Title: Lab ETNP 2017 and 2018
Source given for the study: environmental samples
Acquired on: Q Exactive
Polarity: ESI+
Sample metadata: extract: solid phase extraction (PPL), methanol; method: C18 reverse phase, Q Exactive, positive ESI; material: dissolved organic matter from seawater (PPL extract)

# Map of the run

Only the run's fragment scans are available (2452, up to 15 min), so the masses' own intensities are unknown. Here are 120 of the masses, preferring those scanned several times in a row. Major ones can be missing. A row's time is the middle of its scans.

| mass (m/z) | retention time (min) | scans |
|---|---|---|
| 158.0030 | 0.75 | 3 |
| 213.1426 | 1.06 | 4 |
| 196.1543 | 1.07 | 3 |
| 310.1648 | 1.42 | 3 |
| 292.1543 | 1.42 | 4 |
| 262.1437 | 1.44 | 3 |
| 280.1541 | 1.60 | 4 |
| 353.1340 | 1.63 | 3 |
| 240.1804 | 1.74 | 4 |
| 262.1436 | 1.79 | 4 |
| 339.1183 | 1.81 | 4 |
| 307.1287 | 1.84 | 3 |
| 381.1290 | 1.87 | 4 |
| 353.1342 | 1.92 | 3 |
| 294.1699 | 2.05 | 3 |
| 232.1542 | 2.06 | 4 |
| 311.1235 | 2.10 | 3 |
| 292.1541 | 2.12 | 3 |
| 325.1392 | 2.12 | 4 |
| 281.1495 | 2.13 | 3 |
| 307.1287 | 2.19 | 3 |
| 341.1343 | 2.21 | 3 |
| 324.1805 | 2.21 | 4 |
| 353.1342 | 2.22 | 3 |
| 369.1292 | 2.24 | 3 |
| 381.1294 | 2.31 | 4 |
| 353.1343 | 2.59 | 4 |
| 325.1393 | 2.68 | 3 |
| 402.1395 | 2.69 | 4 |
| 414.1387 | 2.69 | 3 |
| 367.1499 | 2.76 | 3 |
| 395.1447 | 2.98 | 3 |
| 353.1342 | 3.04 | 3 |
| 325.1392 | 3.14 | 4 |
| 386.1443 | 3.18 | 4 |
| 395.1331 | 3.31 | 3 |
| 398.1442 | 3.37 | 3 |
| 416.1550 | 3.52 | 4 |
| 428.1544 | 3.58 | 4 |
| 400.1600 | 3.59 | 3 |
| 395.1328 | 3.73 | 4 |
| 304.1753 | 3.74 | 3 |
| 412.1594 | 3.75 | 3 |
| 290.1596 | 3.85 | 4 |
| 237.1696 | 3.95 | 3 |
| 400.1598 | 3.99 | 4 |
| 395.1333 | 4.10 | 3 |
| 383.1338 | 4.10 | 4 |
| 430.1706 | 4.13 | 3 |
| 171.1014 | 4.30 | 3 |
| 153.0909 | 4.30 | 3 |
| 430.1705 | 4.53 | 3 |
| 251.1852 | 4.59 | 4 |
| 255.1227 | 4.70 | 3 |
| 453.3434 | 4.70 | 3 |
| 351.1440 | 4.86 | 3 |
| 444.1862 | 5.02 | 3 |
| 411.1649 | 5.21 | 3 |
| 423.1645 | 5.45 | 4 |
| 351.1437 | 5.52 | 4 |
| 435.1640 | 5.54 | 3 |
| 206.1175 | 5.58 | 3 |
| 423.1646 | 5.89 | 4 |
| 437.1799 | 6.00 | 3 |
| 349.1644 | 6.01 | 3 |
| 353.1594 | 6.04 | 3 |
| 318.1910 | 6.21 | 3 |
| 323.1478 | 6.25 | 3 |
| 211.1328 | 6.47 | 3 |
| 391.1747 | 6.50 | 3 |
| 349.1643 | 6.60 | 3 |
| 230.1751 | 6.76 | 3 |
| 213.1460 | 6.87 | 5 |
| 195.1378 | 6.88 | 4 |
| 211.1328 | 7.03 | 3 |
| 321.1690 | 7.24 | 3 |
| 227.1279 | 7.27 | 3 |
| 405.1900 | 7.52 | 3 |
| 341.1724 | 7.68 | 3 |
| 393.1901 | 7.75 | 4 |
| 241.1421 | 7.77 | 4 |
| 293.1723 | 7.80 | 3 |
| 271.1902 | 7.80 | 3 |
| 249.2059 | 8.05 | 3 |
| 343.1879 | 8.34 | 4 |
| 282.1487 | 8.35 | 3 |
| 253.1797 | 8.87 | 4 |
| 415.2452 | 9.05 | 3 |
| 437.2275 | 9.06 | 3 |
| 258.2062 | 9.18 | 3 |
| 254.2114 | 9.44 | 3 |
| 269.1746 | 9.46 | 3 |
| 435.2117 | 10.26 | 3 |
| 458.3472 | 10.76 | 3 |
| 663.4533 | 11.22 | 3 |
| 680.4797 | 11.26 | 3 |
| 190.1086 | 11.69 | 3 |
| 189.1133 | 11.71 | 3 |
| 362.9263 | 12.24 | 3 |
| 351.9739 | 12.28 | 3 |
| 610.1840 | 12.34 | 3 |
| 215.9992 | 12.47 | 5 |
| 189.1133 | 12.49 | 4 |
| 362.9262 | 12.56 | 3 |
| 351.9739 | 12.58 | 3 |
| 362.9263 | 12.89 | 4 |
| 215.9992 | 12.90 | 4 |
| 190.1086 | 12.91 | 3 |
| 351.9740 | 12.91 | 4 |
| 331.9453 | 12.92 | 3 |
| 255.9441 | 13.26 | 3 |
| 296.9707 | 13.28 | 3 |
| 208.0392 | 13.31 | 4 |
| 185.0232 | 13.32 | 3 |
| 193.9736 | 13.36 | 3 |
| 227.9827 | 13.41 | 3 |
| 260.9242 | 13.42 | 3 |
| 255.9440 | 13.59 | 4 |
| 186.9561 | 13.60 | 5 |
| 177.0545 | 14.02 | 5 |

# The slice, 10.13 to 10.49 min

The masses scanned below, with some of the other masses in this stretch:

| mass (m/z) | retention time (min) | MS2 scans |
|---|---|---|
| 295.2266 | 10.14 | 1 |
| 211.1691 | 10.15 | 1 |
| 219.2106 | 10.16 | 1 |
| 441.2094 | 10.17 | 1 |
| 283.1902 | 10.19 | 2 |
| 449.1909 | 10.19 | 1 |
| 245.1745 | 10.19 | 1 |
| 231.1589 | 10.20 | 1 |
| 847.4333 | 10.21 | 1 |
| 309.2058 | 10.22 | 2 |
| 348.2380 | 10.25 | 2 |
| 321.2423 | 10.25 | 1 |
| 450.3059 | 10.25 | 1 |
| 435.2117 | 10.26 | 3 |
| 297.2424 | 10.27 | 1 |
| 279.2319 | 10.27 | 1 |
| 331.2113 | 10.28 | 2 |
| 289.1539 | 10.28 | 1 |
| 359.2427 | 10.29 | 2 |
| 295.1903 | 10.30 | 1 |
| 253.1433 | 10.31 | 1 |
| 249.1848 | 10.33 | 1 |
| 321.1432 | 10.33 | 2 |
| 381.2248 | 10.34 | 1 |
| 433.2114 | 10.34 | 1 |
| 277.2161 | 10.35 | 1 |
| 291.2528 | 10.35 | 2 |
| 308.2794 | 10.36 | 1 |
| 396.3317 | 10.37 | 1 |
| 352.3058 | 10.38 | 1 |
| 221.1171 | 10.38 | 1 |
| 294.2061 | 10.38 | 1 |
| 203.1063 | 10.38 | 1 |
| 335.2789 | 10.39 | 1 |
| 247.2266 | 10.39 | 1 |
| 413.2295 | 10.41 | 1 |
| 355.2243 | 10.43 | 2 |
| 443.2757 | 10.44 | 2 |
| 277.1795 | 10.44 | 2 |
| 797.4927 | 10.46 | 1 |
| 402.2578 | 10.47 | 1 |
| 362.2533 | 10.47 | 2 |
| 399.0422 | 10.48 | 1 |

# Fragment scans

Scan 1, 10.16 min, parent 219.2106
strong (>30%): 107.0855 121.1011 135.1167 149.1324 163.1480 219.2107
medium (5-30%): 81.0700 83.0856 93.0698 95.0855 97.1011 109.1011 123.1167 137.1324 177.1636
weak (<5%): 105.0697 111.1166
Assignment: Composition C16H27+; not identified further.
Peaks:
81.0700: C6H9+
83.0856: C6H11+
93.0698: C7H9+
95.0855: C7H11+
97.1011: C7H13+
105.0697: C8H9+
107.0855: C8H11+
109.1011: C8H13+
111.1166: C8H15+
121.1011: C9H13+ loss of C7H14
123.1167: C9H15+ loss of C7H12
135.1167: C10H15+ loss of C6H12
137.1324: C10H17+ loss of C6H10
149.1324: C11H17+ loss of C5H10
163.1480: C12H19+ loss of C4H8
177.1636: C13H21+ loss of C3H6
219.2107: C16H27+ (precursor)

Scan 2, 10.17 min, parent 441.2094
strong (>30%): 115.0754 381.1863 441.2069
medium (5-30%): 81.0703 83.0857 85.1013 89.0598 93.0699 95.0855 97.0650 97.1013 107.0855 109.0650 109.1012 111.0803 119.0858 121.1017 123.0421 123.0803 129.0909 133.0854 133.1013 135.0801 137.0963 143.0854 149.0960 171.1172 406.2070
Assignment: Ion C20H34NaO9+, likely [M+Na]+ of C20H34O9; structure open. A better scan would help confirm this.
Peaks:
81.0703: C6H9+
83.0857: C6H11+
85.1013: C6H13+
89.0598: C4H9O2+
93.0699: C7H9+
95.0855: C7H11+
97.0650: C6H9O+
97.1013: C7H13+
107.0855: C8H11+
109.0650: C7H9O+
109.1012: C8H13+
111.0803: C7H11O+
115.0754: C6H11O2+
119.0858: C9H11+
121.1017: C9H13+
123.0421: C5H8NaO2+
123.0803: C8H11O+
129.0909: C7H13O2+
133.0854: C6H13O3+
133.1013: C10H13+
135.0801: C9H11O+
137.0963: C9H13O+
143.0854: C11H11+
149.0960: C10H13O+
171.1172: C13H15+
441.2069: C20H34NaO9+ (precursor)

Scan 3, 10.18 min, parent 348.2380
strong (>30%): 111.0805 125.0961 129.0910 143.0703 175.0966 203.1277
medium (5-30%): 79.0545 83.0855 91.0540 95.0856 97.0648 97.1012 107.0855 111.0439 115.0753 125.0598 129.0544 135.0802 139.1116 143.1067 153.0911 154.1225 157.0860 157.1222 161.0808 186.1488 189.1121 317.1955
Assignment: Composition C17H34NO6+; not identified further.
Peaks:
79.0545: C6H7+
83.0855: C6H11+
91.0540: C7H7+
95.0856: C7H11+
97.0648: C6H9O+
97.1012: C7H13+
107.0855: C8H11+
111.0439: C6H7O2+
111.0805: C7H11O+
115.0753: C6H11O2+
125.0598: C7H9O2+
125.0961: C8H13O+
129.0544: C6H9O3+
129.0910: C7H13O2+
135.0802: C9H11O+
139.1116: C9H15O+
143.0703: C7H11O3+
143.1067: C8H15O2+
153.0911: C9H13O2+
154.1225: C9H16NO+
157.0860: C8H13O3+
157.1222: C9H17O2+
161.0808: C7H13O4+
175.0966: C8H15O4+
186.1488: C10H20NO2+
189.1121: C9H17O4+
203.1277: C10H19O4+
317.1955: C16H29O6+ loss of CH5N

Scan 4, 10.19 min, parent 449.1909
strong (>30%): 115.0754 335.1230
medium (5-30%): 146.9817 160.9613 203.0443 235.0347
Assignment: Small ions: 115.0754 C6H11O2+. Tentative formulas, best first: C18H35NaO9P+ 0.48.

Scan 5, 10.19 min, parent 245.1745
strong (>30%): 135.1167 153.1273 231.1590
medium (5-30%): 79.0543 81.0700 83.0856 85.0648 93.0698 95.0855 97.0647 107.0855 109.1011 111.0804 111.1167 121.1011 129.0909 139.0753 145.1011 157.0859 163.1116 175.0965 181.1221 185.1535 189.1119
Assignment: Ion C13H25O4+, likely [M+H]+ of C13H24O4; structure open. Class: Fatty Acyls.
Possible structures for C13H24O4 [M+H]+ (probability):
Dimethyl undecanedioate, COC(=O)CCCCCCCCCC(=O)OC 14%
12-methoxy-12-oxododecanoic acid, COC(=O)CCCCCCCCCCC(=O)O 4%
none of these 82%
Peaks:
79.0543: C6H7+
81.0700: C6H9+
83.0856: C6H11+
85.0648: C5H9O+
93.0698: C7H9+
95.0855: C7H11+
97.0647: C6H9O+
107.0855: C8H11+
109.1011: C8H13+
111.0804: C7H11O+
111.1167: C8H15+
121.1011: C9H13+
129.0909: C7H13O2+
135.1167: C10H15+
145.1011: C11H13+
153.1273: C10H17O+ loss of C3H8O3
157.0859: C8H13O3+ loss of C5H12O
163.1116: C11H15O+
175.0965: C8H15O4+ loss of C5H10
181.1221: C11H17O2+
185.1535: C11H21O2+ loss of C2H4O2
189.1119: C9H17O4+ loss of C4H8
231.1590: C12H23O4+ loss of CH2

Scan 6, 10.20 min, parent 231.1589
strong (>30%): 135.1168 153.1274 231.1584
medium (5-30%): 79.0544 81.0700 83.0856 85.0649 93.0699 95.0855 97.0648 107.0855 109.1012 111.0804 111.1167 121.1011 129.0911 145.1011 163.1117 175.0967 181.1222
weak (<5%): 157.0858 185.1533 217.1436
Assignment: Composition C12H23O4+; not identified further.
Peaks:
79.0544: C6H7+
81.0700: C6H9+
83.0856: C6H11+
85.0649: C5H9O+
93.0699: C7H9+
95.0855: C7H11+
97.0648: C6H9O+
107.0855: C8H11+
109.1012: C8H13+
111.0804: C7H11O+
111.1167: C8H15+
121.1011: C9H13+
129.0911: C7H13O2+
135.1168: C10H15+
145.1011: C11H13+
153.1274: C10H17O+ loss of C2H6O3
157.0858: C8H13O3+ loss of C4H10O
163.1117: C11H15O+
175.0967: C8H15O4+ loss of C4H8
181.1222: C11H17O2+
185.1533: C11H21O2+ loss of CH2O2
217.1436: C11H21O4+ loss of CH2
231.1584: C12H23O4+ (precursor)

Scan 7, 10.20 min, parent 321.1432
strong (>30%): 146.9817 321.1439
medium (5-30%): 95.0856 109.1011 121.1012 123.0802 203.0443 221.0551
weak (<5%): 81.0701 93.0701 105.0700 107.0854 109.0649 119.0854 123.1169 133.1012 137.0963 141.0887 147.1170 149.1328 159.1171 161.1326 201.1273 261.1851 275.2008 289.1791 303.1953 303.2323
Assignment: Best ion formula, uncertain: C12H27NaO6P+. This spectrum alone may not be enough to confirm it.
Possible structures for C12H27O6P [M+Na]+ (probability):
Bis(2-butoxyethyl) hydrogen phosphate, CCCCOCCOP(=O)(O)OCCOCCCC 41%
none of these 59%
Peaks:
81.0701: C6H9+
93.0701: C7H9+
95.0856: C7H11+
105.0700: C8H9+
107.0854: C8H11+
109.0649: C7H9O+
109.1011: C8H13+
119.0854: C9H11+
121.1012: C9H13+
123.0802: C8H11O+
123.1169: C9H15+
133.1012: C10H13+
137.0963: C9H13O+
141.0887: C6H14NaO2+
146.9817: C2H5NaO4P+
147.1170: C11H15+
149.1328: C11H17+
159.1171: C12H15+
161.1326: C12H17+
203.0443: C6H13NaO4P+
221.0551: C6H15NaO5P+
321.1439: C12H27NaO6P+ (precursor)

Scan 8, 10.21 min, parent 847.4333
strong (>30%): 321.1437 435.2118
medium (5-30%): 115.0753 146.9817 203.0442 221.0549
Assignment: Best ion formula, uncertain: C36H74NaO16P2+.
Possible structures for C18H37O8P [2M+Na]+ (probability):
CCCCOCCOP(=O)(OCCOCCCC)OCCOC(=O)CCC (in silico) 14%
CCCCOCCOP(=O)(OCCOCCCC)OCCOC(=O)C(C)C (in silico) 4%
bis(2-butoxyethyl) 2-(4-oxobutoxy)ethyl phosphate, CCCCOCCOP(=O)(OCCOCCCC)OCCOCCCC=O 4%
none of these 78%
Peaks:
115.0753: C6H11O2+
146.9817: C2H5NaO4P+
203.0442: C6H13NaO4P+
221.0549: C6H15NaO5P+
321.1437: C12H27NaO6P+

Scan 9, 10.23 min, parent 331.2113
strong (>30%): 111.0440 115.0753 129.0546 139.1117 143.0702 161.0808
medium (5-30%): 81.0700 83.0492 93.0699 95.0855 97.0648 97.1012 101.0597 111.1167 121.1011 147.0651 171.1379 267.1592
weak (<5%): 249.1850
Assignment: Ion C17H31O6+, likely [M+H]+ of C17H30O6; structure open.
Peaks:
81.0700: C6H9+
83.0492: C5H7O+
93.0699: C7H9+
95.0855: C7H11+
97.0648: C6H9O+
97.1012: C7H13+
101.0597: C5H9O2+
111.0440: C6H7O2+
111.1167: C8H15+
115.0753: C6H11O2+
121.1011: C9H13+
129.0546: C6H9O3+
139.1117: C9H15O+
143.0702: C7H11O3+
147.0651: C6H11O4+
161.0808: C7H13O4+
171.1379: C10H19O2+
249.1850: C16H25O2+
267.1592: C15H23O4+

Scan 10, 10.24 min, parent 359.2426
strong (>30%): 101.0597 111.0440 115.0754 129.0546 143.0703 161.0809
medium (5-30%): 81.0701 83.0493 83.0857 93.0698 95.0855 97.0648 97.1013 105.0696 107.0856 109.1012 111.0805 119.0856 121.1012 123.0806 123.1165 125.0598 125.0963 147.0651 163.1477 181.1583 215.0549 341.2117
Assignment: Ion C19H35O6+, likely [M+H]+ of C19H34O6; structure open. Class: Fatty Acyls.
Peaks:
81.0701: C6H9+
83.0493: C5H7O+
83.0857: C6H11+
93.0698: C7H9+
95.0855: C7H11+
97.0648: C6H9O+
97.1013: C7H13+
101.0597: C5H9O2+
105.0696: C8H9+
107.0856: C8H11+
109.1012: C8H13+
111.0440: C6H7O2+
111.0805: C7H11O+
115.0754: C6H11O2+
119.0856: C9H11+
121.1012: C9H13+
123.0806: C8H11O+
123.1165: C9H15+
125.0598: C7H9O2+
125.0963: C8H13O+
129.0546: C6H9O3+
143.0703: C7H11O3+
147.0651: C6H11O4+
161.0809: C7H13O4+
163.1477: C12H19+
181.1583: C12H21O+

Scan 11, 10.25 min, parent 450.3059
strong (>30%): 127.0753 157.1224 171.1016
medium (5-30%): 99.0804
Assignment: Tentative formulas, best first: C22H44NO8+ 0.90. The first would be C22H40O8 as [M+NH4]+. Under C22H44NO8+: fragment formulas: 171.1016 C9H15O3+, 157.1224 C9H17O2+, 127.0753 C7H11O2+, 99.0804 C6H11O+.

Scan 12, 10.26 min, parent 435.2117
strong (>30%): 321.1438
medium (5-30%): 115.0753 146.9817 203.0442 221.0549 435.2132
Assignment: Ion C18H37NaO8P+, likely [M+Na]+ of C18H37O8P; structure open. Class: Organic phosphoric acids and derivatives.
Possible structures for C18H37O8P [M+Na]+ (probability):
bis(2-butoxyethyl) 2-(4-oxobutoxy)ethyl phosphate, CCCCOCCOP(=O)(OCCOCCCC)OCCOCCCC=O 11%
CCCCOCCOP(=O)(OCCOCCCC)OCCOC(=O)CCC (in silico) 8%
CCCCOCCOP(=O)(OCCOCCCC)OCCOC(=O)C(C)C (in silico) 3%
none of these 78%
Peaks:
115.0753: C6H11O2+
146.9817: C2H5NaO4P+
203.0442: C6H13NaO4P+
221.0549: C6H15NaO5P+
321.1438: C12H27NaO6P+
435.2132: C18H37NaO8P+ (precursor)

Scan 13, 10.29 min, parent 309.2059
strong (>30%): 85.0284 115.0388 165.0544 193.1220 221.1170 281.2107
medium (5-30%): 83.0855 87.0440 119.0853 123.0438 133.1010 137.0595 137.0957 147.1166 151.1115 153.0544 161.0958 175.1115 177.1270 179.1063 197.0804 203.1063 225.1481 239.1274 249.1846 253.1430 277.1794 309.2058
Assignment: Composition C18H29O4+; not identified further.
Peaks:
83.0855: C6H11+
85.0284: C4H5O2+
87.0440: C4H7O2+
115.0388: C5H7O3+
119.0853: C9H11+
123.0438: C7H7O2+
133.1010: C10H13+
137.0595: C8H9O2+
137.0957: C9H13O+
147.1166: C11H15+
151.1115: C10H15O+
153.0544: C8H9O3+
161.0958: C11H13O+
165.0544: C9H9O3+
175.1115: C12H15O+
177.1270: C12H17O+
179.1063: C11H15O2+
193.1220: C12H17O2+
197.0804: C10H13O4+
221.1170: C13H17O3+ loss of C5H12O
225.1481: C13H21O3+ loss of C5H8O
239.1274: C13H19O4+ loss of C5H10
249.1846: C16H25O2+ loss of C2H4O2
253.1430: C14H21O4+ loss of C4H8
277.1794: C17H25O3+ loss of CH4O
281.2107: C17H29O3+ loss of CO
309.2058: C18H29O4+ (precursor)

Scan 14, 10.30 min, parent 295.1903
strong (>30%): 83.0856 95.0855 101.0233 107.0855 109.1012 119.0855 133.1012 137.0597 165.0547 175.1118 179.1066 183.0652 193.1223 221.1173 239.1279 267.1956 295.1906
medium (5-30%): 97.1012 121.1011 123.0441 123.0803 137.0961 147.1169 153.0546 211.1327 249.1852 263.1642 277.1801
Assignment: Composition C17H27O4+; not identified further.
Peaks:
83.0856: C6H11+
95.0855: C7H11+
97.1012: C7H13+
101.0233: C4H5O3+
107.0855: C8H11+
109.1012: C8H13+
119.0855: C9H11+
121.1011: C9H13+
123.0441: C7H7O2+
123.0803: C8H11O+
133.1012: C10H13+
137.0597: C8H9O2+
137.0961: C9H13O+
147.1169: C11H15+
153.0546: C8H9O3+
165.0547: C9H9O3+
175.1118: C12H15O+
179.1066: C11H15O2+
183.0652: C9H11O4+
193.1223: C12H17O2+
211.1327: C12H19O3+ loss of C5H8O
221.1173: C13H17O3+ loss of C4H10O
239.1279: C13H19O4+ loss of C4H8
249.1852: C16H25O2+ loss of CH2O2
263.1642: C16H23O3+ loss of CH4O
267.1956: C16H27O3+ loss of CO
277.1801: C17H25O3+ loss of H2O
295.1906: C17H27O4+ (precursor)

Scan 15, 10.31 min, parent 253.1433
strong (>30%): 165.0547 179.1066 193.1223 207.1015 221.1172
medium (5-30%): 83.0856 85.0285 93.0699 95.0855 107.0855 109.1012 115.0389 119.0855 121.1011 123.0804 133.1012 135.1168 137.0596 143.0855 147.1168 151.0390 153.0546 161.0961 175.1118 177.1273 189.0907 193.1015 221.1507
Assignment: Ion C14H21O4+, likely [M+H]+ of C14H20O4; structure open.
Peaks:
83.0856: C6H11+
85.0285: C4H5O2+
93.0699: C7H9+
95.0855: C7H11+
107.0855: C8H11+
109.1012: C8H13+
115.0389: C5H7O3+
119.0855: C9H11+
121.1011: C9H13+
123.0804: C8H11O+
133.1012: C10H13+
135.1168: C10H15+
137.0596: C8H9O2+
143.0855: C11H11+
147.1168: C11H15+
151.0390: C8H7O3+
153.0546: C8H9O3+
161.0961: C11H13O+ loss of C3H8O3
165.0547: C9H9O3+ loss of C5H12O
175.1118: C12H15O+ loss of C2H6O3
177.1273: C12H17O+ loss of C2H4O3
179.1066: C11H15O2+ loss of C3H6O2
189.0907: C12H13O2+
193.1223: C12H17O2+ loss of C2H4O2
207.1015: C12H15O3+ loss of C2H6O
221.1172: C13H17O3+ loss of CH4O

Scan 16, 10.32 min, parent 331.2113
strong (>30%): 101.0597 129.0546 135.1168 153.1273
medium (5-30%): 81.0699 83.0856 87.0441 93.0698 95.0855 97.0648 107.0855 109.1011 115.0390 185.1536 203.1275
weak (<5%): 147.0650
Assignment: Ion C17H31O6+, likely [M+H]+ of C17H30O6; structure open.
Peaks:
81.0699: C6H9+
83.0856: C6H11+
87.0441: C4H7O2+
93.0698: C7H9+
95.0855: C7H11+
97.0648: C6H9O+
101.0597: C5H9O2+
107.0855: C8H11+
109.1011: C8H13+
115.0390: C5H7O3+
129.0546: C6H9O3+
135.1168: C10H15+
147.0650: C6H11O4+
153.1273: C10H17O+
185.1536: C11H21O2+
203.1275: C10H19O4+

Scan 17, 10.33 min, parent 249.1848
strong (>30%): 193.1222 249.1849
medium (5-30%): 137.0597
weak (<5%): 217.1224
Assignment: Composition C16H25O2+; not identified further.
Peaks:
137.0597: C8H9O2+
193.1222: C12H17O2+ loss of C4H8
249.1849: C16H25O2+ (precursor)

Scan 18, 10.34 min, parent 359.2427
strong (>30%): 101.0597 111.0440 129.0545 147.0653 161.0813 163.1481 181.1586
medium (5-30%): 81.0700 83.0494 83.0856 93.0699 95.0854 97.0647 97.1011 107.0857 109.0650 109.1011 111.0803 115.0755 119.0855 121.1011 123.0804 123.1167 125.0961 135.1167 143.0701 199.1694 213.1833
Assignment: Ion C19H35O6+, likely [M+H]+ of C19H34O6; structure open. Class: Fatty Acyls.
Peaks:
81.0700: C6H9+
83.0494: C5H7O+
83.0856: C6H11+
93.0699: C7H9+
95.0854: C7H11+
97.0647: C6H9O+
97.1011: C7H13+
101.0597: C5H9O2+
107.0857: C8H11+
109.0650: C7H9O+
109.1011: C8H13+
111.0440: C6H7O2+
111.0803: C7H11O+
115.0755: C6H11O2+
119.0855: C9H11+
121.1011: C9H13+
123.0804: C8H11O+
123.1167: C9H15+
125.0961: C8H13O+
129.0545: C6H9O3+
135.1167: C10H15+
143.0701: C7H11O3+
147.0653: C6H11O4+
161.0813: C7H13O4+
163.1481: C12H19+
181.1586: C12H21O+
199.1694: C12H23O2+

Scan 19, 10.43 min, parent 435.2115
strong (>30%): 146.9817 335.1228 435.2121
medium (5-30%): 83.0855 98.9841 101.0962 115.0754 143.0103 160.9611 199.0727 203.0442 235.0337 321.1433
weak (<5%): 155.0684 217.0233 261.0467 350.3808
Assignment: Ion C18H37NaO8P+, likely [M+Na]+ of C18H37O8P; structure open.
Possible structures for C18H37O8P [M+Na]+ (probability):
bis(2-butoxyethyl) 2-(4-oxobutoxy)ethyl phosphate, CCCCOCCOP(=O)(OCCOCCCC)OCCOCCCC=O 22%
CCCCOCCOP(=O)(OCCOCCCC)OCC(=O)OCCCC (in silico) 12%
none of these 66%
Peaks:
83.0855: C6H11+
101.0962: C6H13O+
115.0754: C6H11O2+
146.9817: C2H5NaO4P+
155.0684: C6H12NaO3+
160.9611: C2H3NaO5P+
203.0442: C6H13NaO4P+
217.0233: C6H11NaO5P+
235.0337: C6H13NaO6P+
321.1433: C12H27NaO6P+
335.1228: C12H25NaO7P+
435.2121: C18H37NaO8P+ (precursor)

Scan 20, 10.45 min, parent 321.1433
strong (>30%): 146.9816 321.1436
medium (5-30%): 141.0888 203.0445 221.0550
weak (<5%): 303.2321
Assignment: [M+Na]+ of C12H27O6P: Bis(2-butoxyethyl) hydrogen phosphate, CCCCOCCOP(=O)(O)OCCOCCCC, or an isomer much like it.
Possible structures for C12H27O6P [M+Na]+ (probability):
Bis(2-butoxyethyl) hydrogen phosphate, CCCCOCCOP(=O)(O)OCCOCCCC 20%
none of these 80%
Peaks:
141.0888: C6H14NaO2+
146.9816: C2H5NaO4P+
203.0445: C6H13NaO4P+
221.0550: C6H15NaO5P+
321.1436: C12H27NaO6P+ (precursor)

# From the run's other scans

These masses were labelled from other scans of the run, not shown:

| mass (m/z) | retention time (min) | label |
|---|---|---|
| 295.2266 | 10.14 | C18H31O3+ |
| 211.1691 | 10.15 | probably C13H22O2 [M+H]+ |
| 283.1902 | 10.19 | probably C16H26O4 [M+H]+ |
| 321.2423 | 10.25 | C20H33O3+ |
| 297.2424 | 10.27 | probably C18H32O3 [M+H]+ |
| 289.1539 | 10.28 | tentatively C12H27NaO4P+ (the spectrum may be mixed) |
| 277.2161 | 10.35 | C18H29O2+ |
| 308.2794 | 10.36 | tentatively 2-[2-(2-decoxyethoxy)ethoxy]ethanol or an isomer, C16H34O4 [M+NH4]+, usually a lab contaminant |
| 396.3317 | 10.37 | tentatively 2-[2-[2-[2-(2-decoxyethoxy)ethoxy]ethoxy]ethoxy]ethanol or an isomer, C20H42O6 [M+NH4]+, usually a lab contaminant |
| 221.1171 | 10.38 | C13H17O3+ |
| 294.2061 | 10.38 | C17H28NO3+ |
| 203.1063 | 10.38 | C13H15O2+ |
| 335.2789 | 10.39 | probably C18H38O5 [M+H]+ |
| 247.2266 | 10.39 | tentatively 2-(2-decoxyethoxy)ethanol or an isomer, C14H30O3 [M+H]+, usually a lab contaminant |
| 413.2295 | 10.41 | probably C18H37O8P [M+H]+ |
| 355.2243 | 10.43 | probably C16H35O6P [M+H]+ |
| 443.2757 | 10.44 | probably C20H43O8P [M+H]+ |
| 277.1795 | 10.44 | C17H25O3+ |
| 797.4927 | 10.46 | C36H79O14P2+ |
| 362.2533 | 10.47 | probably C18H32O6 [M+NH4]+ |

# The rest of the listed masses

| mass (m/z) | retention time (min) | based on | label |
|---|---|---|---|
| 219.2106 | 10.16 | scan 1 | C16H27+ |
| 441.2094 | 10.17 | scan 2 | probably C20H34O9 [M+Na]+ |
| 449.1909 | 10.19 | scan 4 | unlabelled |
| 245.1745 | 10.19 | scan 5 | probably C13H24O4 [M+H]+ |
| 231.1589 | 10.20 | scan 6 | C12H23O4+ |
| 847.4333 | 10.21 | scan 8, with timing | probably [2M+Na]+ of the molecule that gives 435.2117 (C18H37O8P) |
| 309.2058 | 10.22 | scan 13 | C18H29O4+ |
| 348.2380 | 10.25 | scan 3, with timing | probably [M+NH4]+ of the molecule that gives 331.2113 (C17H30O6) |
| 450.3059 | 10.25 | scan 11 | unlabelled |
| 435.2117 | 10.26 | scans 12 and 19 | probably C18H37O8P [M+Na]+ |
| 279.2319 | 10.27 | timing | probably [M+H-H2O]+ of the molecule that gives 297.2424 (C18H32O3) |
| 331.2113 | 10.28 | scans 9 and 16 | probably C17H30O6 [M+H]+ |
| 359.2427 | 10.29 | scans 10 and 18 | probably C19H34O6 [M+H]+ |
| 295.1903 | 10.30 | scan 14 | C17H27O4+ |
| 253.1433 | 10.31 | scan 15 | probably C14H20O4 [M+H]+ |
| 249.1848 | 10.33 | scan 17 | C16H25O2+ |
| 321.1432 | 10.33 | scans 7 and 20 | Bis(2-butoxyethyl) hydrogen phosphate or an isomer, C12H27O6P [M+Na]+, usually a lab contaminant |
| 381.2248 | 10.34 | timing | probably [M+Na]+ of the molecule that gives 359.2427 (C19H34O6) |
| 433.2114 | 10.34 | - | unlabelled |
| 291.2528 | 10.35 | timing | probably [M+H]+ of the molecule that gives 308.2794 (tentatively 2-[2-(2-decoxyethoxy)ethoxy]ethanol or an isomer), usually a lab contaminant |
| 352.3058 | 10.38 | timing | probably [M+NH4]+ of the molecule that gives 335.2789 (C18H38O5) |
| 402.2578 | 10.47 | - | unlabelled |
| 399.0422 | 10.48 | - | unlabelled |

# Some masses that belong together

- At 10.26 min, 2 masses probably come from one molecule, C18H37O8P: 435.2117 [M+Na]+ and 847.4333 [2M+Na]+.
- At 10.27 min, 2 masses probably come from one molecule, C18H32O3: 297.2424 [M+H]+ and 279.2319 [M+H-H2O]+.
- At 10.28 min, 2 masses probably come from one molecule, C17H30O6: 331.2113 [M+H]+ and 348.2380 [M+NH4]+.
- At 10.29 min, 2 masses probably come from one molecule, C19H34O6: 359.2427 [M+H]+ and 381.2248 [M+Na]+.
- At 10.36 min, 2 masses probably come from one molecule, tentatively 2-[2-(2-decoxyethoxy)ethoxy]ethanol or an isomer (C16H34O4), usually a lab contaminant: 308.2794 [M+NH4]+ and 291.2528 [M+H]+.
- At 10.39 min, 2 masses probably come from one molecule, C18H38O5: 335.2789 [M+H]+ and 352.3058 [M+NH4]+.